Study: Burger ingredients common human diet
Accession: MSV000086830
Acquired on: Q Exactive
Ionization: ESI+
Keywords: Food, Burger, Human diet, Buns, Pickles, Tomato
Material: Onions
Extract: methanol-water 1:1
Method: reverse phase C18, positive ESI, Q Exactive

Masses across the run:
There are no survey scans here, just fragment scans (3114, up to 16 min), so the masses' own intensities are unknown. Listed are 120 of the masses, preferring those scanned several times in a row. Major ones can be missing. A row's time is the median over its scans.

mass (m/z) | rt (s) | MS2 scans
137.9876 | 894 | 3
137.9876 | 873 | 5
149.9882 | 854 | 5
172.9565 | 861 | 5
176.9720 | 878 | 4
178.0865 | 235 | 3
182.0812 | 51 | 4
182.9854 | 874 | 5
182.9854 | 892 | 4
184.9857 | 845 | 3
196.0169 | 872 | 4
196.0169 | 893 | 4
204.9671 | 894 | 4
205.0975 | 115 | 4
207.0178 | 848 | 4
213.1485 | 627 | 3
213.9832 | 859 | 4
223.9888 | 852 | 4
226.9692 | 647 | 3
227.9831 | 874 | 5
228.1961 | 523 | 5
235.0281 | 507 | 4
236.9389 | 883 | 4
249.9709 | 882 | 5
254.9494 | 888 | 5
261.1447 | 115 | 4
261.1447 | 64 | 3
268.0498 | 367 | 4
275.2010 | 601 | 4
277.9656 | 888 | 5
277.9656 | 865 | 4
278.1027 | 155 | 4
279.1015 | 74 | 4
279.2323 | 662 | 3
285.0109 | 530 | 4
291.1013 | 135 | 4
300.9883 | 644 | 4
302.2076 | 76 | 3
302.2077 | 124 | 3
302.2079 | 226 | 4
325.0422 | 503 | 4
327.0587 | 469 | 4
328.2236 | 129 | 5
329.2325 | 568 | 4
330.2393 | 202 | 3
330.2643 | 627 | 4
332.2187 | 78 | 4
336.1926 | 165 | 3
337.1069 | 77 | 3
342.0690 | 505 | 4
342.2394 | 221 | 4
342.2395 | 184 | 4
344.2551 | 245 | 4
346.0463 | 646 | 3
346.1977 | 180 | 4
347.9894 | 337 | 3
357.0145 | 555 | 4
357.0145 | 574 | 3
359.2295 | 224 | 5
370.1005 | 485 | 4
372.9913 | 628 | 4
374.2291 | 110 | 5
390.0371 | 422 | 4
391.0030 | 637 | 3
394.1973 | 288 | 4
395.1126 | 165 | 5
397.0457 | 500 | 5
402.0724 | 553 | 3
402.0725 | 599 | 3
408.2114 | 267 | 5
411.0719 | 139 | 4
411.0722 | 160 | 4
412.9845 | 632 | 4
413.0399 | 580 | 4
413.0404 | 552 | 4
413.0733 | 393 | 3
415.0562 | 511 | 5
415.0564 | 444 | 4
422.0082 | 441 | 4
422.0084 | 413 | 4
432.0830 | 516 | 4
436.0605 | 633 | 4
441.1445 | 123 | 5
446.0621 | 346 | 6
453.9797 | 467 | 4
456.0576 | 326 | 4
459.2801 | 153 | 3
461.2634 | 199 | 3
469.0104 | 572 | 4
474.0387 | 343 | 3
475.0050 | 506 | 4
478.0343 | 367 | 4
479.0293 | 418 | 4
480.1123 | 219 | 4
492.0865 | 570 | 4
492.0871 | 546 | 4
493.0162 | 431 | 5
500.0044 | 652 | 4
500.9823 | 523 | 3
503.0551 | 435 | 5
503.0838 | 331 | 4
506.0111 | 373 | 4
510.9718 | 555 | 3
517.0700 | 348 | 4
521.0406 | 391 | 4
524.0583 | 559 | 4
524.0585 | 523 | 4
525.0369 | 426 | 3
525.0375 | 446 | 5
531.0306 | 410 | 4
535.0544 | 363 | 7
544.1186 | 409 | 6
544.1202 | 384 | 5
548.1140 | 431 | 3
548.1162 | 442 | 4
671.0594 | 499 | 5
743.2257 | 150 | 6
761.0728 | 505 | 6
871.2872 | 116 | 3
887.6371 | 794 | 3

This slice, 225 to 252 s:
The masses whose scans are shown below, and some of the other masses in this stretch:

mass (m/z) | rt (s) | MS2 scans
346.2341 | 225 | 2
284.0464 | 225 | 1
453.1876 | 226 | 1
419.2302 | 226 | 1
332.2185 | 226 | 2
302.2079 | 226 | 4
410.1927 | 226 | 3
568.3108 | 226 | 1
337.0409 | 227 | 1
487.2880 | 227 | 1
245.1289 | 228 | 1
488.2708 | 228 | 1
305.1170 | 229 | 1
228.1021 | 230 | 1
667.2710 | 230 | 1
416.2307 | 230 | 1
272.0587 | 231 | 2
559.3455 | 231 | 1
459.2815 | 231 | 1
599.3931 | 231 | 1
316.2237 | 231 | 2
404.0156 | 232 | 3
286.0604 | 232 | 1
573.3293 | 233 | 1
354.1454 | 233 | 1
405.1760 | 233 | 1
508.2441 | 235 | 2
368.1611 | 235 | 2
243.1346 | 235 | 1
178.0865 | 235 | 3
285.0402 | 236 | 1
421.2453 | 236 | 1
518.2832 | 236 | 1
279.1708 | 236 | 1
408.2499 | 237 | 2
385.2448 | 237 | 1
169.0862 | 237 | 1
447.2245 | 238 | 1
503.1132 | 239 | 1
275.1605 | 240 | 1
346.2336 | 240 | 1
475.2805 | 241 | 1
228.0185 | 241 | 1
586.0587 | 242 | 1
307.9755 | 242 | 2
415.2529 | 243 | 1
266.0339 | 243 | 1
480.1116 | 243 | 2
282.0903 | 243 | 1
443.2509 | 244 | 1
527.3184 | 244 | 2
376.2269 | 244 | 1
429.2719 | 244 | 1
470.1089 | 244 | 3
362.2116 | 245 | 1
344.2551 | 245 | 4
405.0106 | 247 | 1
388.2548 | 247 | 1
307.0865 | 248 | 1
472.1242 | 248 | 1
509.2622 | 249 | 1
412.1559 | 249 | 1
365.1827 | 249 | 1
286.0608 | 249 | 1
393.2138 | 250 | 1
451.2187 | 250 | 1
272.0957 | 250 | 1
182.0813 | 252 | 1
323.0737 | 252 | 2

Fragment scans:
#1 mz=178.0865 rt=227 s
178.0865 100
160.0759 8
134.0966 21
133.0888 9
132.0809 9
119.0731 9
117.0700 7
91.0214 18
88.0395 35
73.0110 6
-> Best ion formula, uncertain: C10H12NO2+. Estimated probability 0.89.
Peak assignments:
88.0395 C3H6NO2+
117.0700 C9H9+
119.0731 C8H9N+•
132.0809 C9H10N+
134.0966 C9H12N+
160.0759 C10H10NO+
178.0865 C10H12NO2+ (precursor)

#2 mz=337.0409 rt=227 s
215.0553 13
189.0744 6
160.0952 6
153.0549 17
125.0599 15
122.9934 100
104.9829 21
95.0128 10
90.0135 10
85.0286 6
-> Low-mass fragments fit 125.0599 C7H9O2+, 95.0128 C5H3O2+, 85.0286 C4H5O2+.

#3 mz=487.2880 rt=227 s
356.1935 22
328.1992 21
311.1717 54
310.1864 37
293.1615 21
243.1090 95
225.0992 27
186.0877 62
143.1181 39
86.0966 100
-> Ion C21H39N6O7+, likely [M+H]+ of C21H38N6O7; structure open. Estimated probability 0.96. Class: Polypeptides.
Peak assignments:
86.0966 C5H12N+
143.1181 C7H15N2O+
186.0877 C7H12N3O3+
225.0992 C9H13N4O3+
243.1090 C9H15N4O4+
293.1615 C14H21N4O3+
310.1864 C13H28NO7+
311.1717 C14H23N4O4+
328.1992 C14H26N5O4+
356.1935 C15H26N5O5+

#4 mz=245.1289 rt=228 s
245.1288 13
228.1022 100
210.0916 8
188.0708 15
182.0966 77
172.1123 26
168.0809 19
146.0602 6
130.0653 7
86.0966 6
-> Ion formula C14H17N2O2+; adduct and structure open. Estimated probability 1.00. Class: Harmala alkaloids.
Peak assignments:
86.0966 C5H12N+
130.0653 C9H8N+
146.0602 C9H8NO+
168.0809 C12H10N+
172.1123 C12H14N+
182.0966 C13H12N+
188.0708 C11H10NO2+
210.0916 C14H12NO+
228.1022 C14H14NO2+
245.1288 C14H17N2O2+ (precursor)

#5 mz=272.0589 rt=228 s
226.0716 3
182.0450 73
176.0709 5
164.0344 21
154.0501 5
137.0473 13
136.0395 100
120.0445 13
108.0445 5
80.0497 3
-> Formula candidates: C11H14NO5S+ 0.85. If right, neutral C11H13NO5S, [M+H]+. If C11H14NO5S+: assigned ions: 182.0450 C8H8NO4+, 176.0709 C10H10NO2+, 164.0344 C8H6NO3+, 154.0501 C7H8NO3+, 136.0395 C7H6NO2+, 120.0445 C7H6NO+, 108.0445 C6H6NO+.

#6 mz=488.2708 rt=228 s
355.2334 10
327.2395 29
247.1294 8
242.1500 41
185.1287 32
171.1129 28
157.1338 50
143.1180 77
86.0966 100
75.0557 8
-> Low-mass fragments fit 171.1129 C8H15N2O2+, 157.1338 C8H17N2O+, 143.1180 C7H15N2O+, 86.0966 C5H12N+, 75.0557 C2H7N2O+.

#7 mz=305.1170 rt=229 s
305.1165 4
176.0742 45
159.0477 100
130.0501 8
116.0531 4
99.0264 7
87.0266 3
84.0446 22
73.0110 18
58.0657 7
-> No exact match. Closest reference: Glutamyl-S-allylcysteine, C=CCSCC(NC(=O)CCC(N)C(=O)O)C(=O)O ([M+H]+ 291.1009), shifted by +14.0157 (+CH2). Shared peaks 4, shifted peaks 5. Likely C12H20N2O5S, observed as [M+H]+. Probably one more CH2 (methylated form or homolog); the site is not known. The formula is firmer than the structure.
Peak assignments:
73.0110 C3H5S+
84.0446 C4H6NO+
87.0266 C4H7S+
99.0264 C5H7S+
116.0531 C5H10NS+
130.0501 C5H8NO3+
159.0477 C7H11O2S+
176.0742 C7H14NO2S+
305.1165 C12H21N2O5S+ (precursor)

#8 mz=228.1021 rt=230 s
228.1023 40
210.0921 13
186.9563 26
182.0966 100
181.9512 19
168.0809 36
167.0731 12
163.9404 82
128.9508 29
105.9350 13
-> Best ion formula, uncertain: C14H14NO2+. Another ion of the same compound would help confirm this.

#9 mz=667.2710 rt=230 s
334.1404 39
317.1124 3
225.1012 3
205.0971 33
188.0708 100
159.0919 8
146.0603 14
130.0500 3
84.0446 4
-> Ion formula C32H39N6O10+; adduct and structure open. Estimated probability 1.00. Class: Carboxylic acids and derivatives.
Peak assignments:
146.0603 C9H8NO+
159.0919 C10H11N2+
188.0708 C11H10NO2+
205.0971 C11H13N2O2+
334.1404 C16H20N3O5+

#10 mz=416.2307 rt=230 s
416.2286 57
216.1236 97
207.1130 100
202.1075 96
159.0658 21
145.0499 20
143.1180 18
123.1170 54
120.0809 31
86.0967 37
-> Low-mass fragments fit 159.0658 C7H11O4+, 145.0499 C6H9O4+, 143.1180 C7H15N2O+, 123.1170 C9H15+, 120.0809 C8H10N+, 86.0967 C5H12N+. Formula candidates: C21H30N5O4+ 0.09.

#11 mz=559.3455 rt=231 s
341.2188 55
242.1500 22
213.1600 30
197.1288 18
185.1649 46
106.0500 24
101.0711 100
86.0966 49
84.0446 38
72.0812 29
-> Ion C25H47N6O8+, likely [M+H]+ of C25H46N6O8; structure open. Estimated probability 1.00. Class: Carboxylic acids and derivatives.
Peak assignments:
72.0812 C4H10N+
84.0446 C4H6NO+
86.0966 C5H12N+
101.0711 C4H9N2O+
106.0500 C3H8NO3+
185.1649 C10H21N2O+
197.1288 C10H17N2O2+
213.1600 C11H21N2O2+
242.1500 C11H20N3O3+
341.2188 C16H29N4O4+

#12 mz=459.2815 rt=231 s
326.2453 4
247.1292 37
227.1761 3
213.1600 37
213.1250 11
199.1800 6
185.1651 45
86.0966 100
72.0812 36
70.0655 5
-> Ion C21H39N4O7+, likely [M+H]+ of C21H38N4O7; structure open. Estimated probability 0.97. Class: Polypeptides.
Peak assignments:
70.0655 C4H8N+
72.0812 C4H10N+
86.0966 C5H12N+
185.1651 C10H21N2O+
199.1800 C11H23N2O+
213.1600 C11H21N2O2+
247.1292 C10H19N2O5+

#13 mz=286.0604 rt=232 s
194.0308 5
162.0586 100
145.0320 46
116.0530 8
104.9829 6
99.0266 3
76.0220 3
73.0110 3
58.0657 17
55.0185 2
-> Low-mass fragments fit 58.0657 C3H8N+.

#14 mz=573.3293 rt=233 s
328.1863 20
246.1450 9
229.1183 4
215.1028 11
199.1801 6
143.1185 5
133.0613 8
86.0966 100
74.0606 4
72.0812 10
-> Low-mass fragments fit 86.0966 C5H12N+, 72.0812 C4H10N+.

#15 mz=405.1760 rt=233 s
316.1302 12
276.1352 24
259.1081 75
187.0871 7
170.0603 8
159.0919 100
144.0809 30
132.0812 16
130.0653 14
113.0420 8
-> Ion C19H25N4O6+, likely [M+H]+ of C19H24N4O6; structure open. Estimated probability 0.76.
Peak assignments:
130.0653 C9H8N+
132.0812 C9H10N+
144.0809 C10H10N+
159.0919 C10H11N2+
170.0603 C11H8NO+
187.0871 C11H11N2O+
259.1081 C14H15N2O3+
276.1352 C14H18N3O3+
316.1302 C16H18N3O4+

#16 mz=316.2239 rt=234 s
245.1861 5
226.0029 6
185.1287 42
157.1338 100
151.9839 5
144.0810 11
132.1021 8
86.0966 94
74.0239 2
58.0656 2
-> Ion C15H30N3O4+, likely [M+H]+ of C15H29N3O4; structure open. Estimated probability 0.98.
Possible structures for C15H29N3O4 [M+H]+ (probability):
Ala-Ile-Ile, CCC(C)C(NC(=O)C(NC(=O)C(C)N)C(C)CC)C(=O)O: 8%
Ala-Ile-Leu, CCC(C)C(NC(=O)C(C)N)C(=O)NC(CC(C)C)C(=O)O: 6%
Ala-Leu-Ile, CCC(C)C(NC(=O)C(CC(C)C)NC(=O)C(C)N)C(=O)O: 5%
Ala-Leu-Leu, CC(C)CC(NC(=O)C(CC(C)C)NC(=O)C(C)N)C(=O)O: 3%
none of these: 78%
Peak assignments:
86.0966 C5H12N+
132.1021 C6H14NO2+
144.0810 C10H10N+
157.1338 C8H17N2O+
185.1287 C9H17N2O2+
245.1861 C12H25N2O3+

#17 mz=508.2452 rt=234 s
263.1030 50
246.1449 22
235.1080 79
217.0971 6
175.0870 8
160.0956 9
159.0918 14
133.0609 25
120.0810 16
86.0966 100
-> Low-mass fragments fit 159.0918 C10H11N2+, 120.0810 C8H10N+, 86.0966 C5H12N+. Formula candidates: C28H34N3O6+ 0.46.

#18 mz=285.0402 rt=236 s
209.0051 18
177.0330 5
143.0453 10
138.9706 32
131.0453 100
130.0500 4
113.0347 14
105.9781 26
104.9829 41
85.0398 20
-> Low-mass fragments fit 143.0453 C5H7N2O3+, 113.0347 C4H5N2O2+, 85.0398 C3H5N2O+.

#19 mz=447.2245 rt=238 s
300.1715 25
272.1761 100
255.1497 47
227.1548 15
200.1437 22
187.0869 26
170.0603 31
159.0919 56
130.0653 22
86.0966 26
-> Tentatively CC(C)CC(NC(=O)C(N)Cc1c[nH]c2ccccc12)C(=O)NC(CCC(=O)O)C(=O)O or a related isomer (C22H30N4O6, [M+H]+). Estimated probability 0.52. Class: Polypeptides.
Possible structures for C22H30N4O6 [M+H]+ (probability):
CC(C)CC(NC(=O)C(N)Cc1c[nH]c2ccccc12)C(=O)NC(CCC(=O)O)C(=O)O: 26%
CCC(C)C(NC(=O)C(N)Cc1c[nH]c2ccccc12)C(=O)NC(CCC(=O)O)C(=O)O: 7%
none of these: 67%
Peak assignments:
86.0966 C5H12N+
130.0653 C9H8N+
159.0919 C10H11N2+
170.0603 C11H8NO+
187.0869 C11H11N2O+
200.1437 C14H18N+
227.1548 C15H19N2+
255.1497 C16H19N2O+
272.1761 C16H22N3O+
300.1715 C17H22N3O2+

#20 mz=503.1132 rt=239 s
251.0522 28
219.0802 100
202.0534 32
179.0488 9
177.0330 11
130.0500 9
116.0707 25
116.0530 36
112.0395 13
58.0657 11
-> Low-mass fragments fit 130.0500 C5H8NO3+, 116.0707 C5H10NO2+, 112.0395 C5H6NO2+, 58.0657 C3H8N+. Formula candidates: C23H23N2O9S+ 0.14.

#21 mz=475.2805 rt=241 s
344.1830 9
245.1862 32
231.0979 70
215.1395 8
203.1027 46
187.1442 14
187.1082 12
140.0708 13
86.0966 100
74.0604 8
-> Formula candidates: C26H39N2O6+ 0.66. If C26H39N2O6+: assigned product ions: 245.1862 C12H25N2O3+, 231.0979 C9H15N2O5+, 215.1395 C10H19N2O3+, 203.1027 C8H15N2O4+, 187.1442 C9H19N2O2+, 187.1082 C8H15N2O3+, 140.0708 C7H10NO2+, 86.0966 C5H12N+, 74.0604 C3H8NO+.

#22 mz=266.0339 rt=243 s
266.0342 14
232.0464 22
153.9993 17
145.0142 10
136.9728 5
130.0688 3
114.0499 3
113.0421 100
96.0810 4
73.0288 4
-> Best ion formula, uncertain: C9H16NO2S3+. Estimated probability 0.61.
Peak assignments:
113.0421 C6H9S+
136.9728 C3H5O2S2+
145.0142 C6H9S2+
153.9993 C3H8NO2S2+
232.0464 C9H14NO2S2+
266.0342 C9H16NO2S3+ (precursor)

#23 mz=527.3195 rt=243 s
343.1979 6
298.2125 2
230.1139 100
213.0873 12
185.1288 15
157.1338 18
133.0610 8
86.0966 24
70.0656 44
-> Ion C24H43N6O7+, likely [M+H]+ of C24H42N6O7; structure open. Estimated probability 0.99. Class: Polypeptides.
Peak assignments:
70.0656 C4H8N+
86.0966 C5H12N+
133.0610 C4H9N2O3+
157.1338 C8H17N2O+
185.1288 C9H17N2O2+
213.0873 C9H13N2O4+
230.1139 C9H16N3O4+
343.1979 C15H27N4O5+

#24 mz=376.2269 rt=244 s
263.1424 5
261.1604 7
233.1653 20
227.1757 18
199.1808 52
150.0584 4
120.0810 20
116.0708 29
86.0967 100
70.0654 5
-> Formula candidates: C17H34N3O4S+ 0.86. If right, neutral C17H33N3O4S, [M+H]+. If C17H34N3O4S+: fragment formulas: 263.1424 C11H23N2O3S+, 261.1604 C15H21N2O2+, 233.1653 C14H21N2O+, 227.1757 C12H23N2O2+, 199.1808 C11H23N2O+, 150.0584 C5H12NO2S+, 120.0810 C8H10N+, 116.0708 C5H10NO2+, 86.0967 C5H12N+, 70.0654 C4H8N+. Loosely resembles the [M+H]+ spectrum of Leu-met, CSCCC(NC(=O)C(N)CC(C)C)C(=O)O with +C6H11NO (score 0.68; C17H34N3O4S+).

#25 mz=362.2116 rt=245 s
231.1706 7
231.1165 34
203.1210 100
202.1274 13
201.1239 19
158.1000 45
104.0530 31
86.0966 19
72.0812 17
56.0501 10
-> Ion C16H32N3O4S+, likely [M+H]+ of C16H31N3O4S; structure open. Estimated probability 0.97.
Peak assignments:
56.0501 C3H6N+
72.0812 C4H10N+
86.0966 C5H12N+
104.0530 C4H10NS+
158.1000 C8H16NS+
201.1239 C9H17N2O3+
203.1210 C9H19N2OS+
231.1165 C10H19N2O2S+
231.1706 C11H23N2O3+

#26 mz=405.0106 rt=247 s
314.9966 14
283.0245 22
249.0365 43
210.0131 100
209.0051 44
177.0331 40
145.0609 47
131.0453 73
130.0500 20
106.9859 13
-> Low-mass fragments fit 145.0609 C5H9N2O3+, 130.0500 C5H8NO3+.

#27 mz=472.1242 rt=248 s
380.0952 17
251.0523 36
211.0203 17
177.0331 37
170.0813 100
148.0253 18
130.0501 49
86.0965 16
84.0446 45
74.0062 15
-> Low-mass fragments fit 170.0813 C8H12NO3+, 130.0501 C5H8NO3+, 86.0965 C5H12N+, 84.0446 C4H6NO+.

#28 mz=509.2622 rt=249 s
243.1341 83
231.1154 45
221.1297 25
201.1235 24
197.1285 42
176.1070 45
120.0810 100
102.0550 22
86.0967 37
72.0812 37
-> Low-mass fragments fit 120.0810 C8H10N+, 102.0550 C4H8NO2+, 86.0967 C5H12N+, 72.0812 C4H10N+.

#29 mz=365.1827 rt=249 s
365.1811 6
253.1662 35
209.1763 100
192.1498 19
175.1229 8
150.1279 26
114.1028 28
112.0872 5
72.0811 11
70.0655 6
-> Best ion formula, uncertain: C17H30KN2O4+. Another ion of the same compound would help confirm this.

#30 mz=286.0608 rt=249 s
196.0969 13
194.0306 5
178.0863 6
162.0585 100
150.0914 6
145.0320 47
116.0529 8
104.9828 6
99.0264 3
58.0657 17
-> Ion C9H12N5O4S+; neutral C9H11N5O4S, RDBE 7; structure open.
Peak assignments:
58.0657 C3H8N+
116.0529 C5H10NS+
145.0320 C6H9O2S+
162.0585 C6H12NO2S+
194.0306 C6H4N5O3+

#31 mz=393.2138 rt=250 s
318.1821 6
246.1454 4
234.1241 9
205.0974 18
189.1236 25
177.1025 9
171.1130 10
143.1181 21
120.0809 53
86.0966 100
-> Ion C19H29N4O5+, likely [M+H]+ of C19H28N4O5; structure open. Estimated probability 0.98. Class: Polypeptides.
Peak assignments:
86.0966 C5H12N+
120.0809 C8H10N+
143.1181 C7H15N2O+
171.1130 C8H15N2O2+
177.1025 C10H13N2O+
189.1236 C8H17N2O3+
205.0974 C11H13N2O2+
234.1241 C12H16N3O2+
246.1454 C10H20N3O4+
318.1821 C17H24N3O3+

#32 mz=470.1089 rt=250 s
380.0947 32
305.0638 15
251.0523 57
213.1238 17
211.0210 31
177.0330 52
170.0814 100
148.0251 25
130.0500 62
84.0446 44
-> Low-mass fragments fit 170.0814 C8H12NO3+, 130.0500 C5H8NO3+, 84.0446 C4H6NO+.

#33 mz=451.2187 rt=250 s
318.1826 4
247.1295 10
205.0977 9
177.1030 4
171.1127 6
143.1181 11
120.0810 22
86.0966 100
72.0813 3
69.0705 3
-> Low-mass fragments fit 171.1127 C8H15N2O2+, 143.1181 C7H15N2O+, 120.0810 C8H10N+, 86.0966 C5H12N+.

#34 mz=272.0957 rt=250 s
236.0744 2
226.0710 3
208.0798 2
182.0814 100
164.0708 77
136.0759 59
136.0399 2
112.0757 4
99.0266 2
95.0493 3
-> Formula candidates: C12H18NO4S+ 0.89. If right, neutral C12H17NO4S, [M+H]+. If C12H18NO4S+: assigned ions: 182.0814 C9H12NO3+, 164.0708 C9H10NO2+, 136.0759 C8H10NO+.

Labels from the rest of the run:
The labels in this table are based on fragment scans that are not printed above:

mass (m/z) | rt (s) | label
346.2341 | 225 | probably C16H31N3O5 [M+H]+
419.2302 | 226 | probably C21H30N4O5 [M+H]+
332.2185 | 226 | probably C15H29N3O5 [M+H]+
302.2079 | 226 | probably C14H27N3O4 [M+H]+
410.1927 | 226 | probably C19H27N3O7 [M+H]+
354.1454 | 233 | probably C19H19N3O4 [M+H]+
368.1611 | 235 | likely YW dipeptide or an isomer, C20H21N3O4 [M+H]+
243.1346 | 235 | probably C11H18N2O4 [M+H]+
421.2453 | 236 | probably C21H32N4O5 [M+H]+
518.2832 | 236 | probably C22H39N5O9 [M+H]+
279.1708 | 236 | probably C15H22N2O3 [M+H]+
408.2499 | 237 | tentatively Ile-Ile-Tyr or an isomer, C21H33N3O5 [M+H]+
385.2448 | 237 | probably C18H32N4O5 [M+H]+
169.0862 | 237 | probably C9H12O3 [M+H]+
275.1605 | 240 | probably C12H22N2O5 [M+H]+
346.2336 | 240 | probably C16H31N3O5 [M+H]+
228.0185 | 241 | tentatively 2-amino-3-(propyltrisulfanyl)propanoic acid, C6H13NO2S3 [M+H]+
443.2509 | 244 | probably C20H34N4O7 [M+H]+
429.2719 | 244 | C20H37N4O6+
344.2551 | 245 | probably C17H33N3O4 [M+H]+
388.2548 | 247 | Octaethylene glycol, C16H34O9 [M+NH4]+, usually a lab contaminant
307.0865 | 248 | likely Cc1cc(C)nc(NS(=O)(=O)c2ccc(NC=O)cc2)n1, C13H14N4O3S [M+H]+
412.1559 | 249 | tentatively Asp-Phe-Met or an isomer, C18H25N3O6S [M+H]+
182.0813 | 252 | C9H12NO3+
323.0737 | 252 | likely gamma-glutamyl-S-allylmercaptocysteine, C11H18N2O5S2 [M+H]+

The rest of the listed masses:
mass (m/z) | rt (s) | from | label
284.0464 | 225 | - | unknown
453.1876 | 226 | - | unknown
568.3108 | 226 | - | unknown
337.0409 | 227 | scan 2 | unknown
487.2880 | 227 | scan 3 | probably C21H38N6O7 [M+H]+
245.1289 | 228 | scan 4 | C14H17N2O2+
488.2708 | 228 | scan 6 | unknown
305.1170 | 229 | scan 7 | probably C12H20N2O5S [M+H]+
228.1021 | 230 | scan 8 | tentatively C14H14NO2+
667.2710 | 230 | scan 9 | C32H39N6O10+
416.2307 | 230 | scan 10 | unknown
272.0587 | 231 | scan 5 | unknown
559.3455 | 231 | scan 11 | probably C25H46N6O8 [M+H]+
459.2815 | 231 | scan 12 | probably C21H38N4O7 [M+H]+
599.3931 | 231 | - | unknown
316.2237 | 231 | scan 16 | probably C15H29N3O4 [M+H]+
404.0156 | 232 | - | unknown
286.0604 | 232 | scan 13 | unknown
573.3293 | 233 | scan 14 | unknown
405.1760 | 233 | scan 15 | probably C19H24N4O6 [M+H]+
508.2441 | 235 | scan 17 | unknown
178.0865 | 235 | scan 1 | tentatively C10H12NO2+
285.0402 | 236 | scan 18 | unknown
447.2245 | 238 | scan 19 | tentatively CC(C)CC(NC(=O)C(N)Cc1c[nH]c2ccccc12)C(=O)NC(CCC(=O)O)C(=O)O or an isomer, C22H30N4O6 [M+H]+
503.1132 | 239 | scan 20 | unknown
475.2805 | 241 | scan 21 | unknown
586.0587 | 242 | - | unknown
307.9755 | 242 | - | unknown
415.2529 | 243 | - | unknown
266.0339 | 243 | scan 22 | tentatively C9H16NO2S3+
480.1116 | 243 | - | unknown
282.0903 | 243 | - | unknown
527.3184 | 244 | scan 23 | probably C24H42N6O7 [M+H]+
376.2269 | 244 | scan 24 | unknown
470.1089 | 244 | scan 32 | unknown
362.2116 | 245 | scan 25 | probably C16H31N3O4S [M+H]+
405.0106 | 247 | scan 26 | unknown
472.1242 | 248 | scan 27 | unknown
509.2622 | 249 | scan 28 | unknown
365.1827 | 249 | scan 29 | tentatively C17H30KN2O4+
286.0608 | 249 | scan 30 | C9H12N5O4S+
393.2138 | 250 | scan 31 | probably C19H28N4O5 [M+H]+
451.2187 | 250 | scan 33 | unknown
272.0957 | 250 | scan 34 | unknown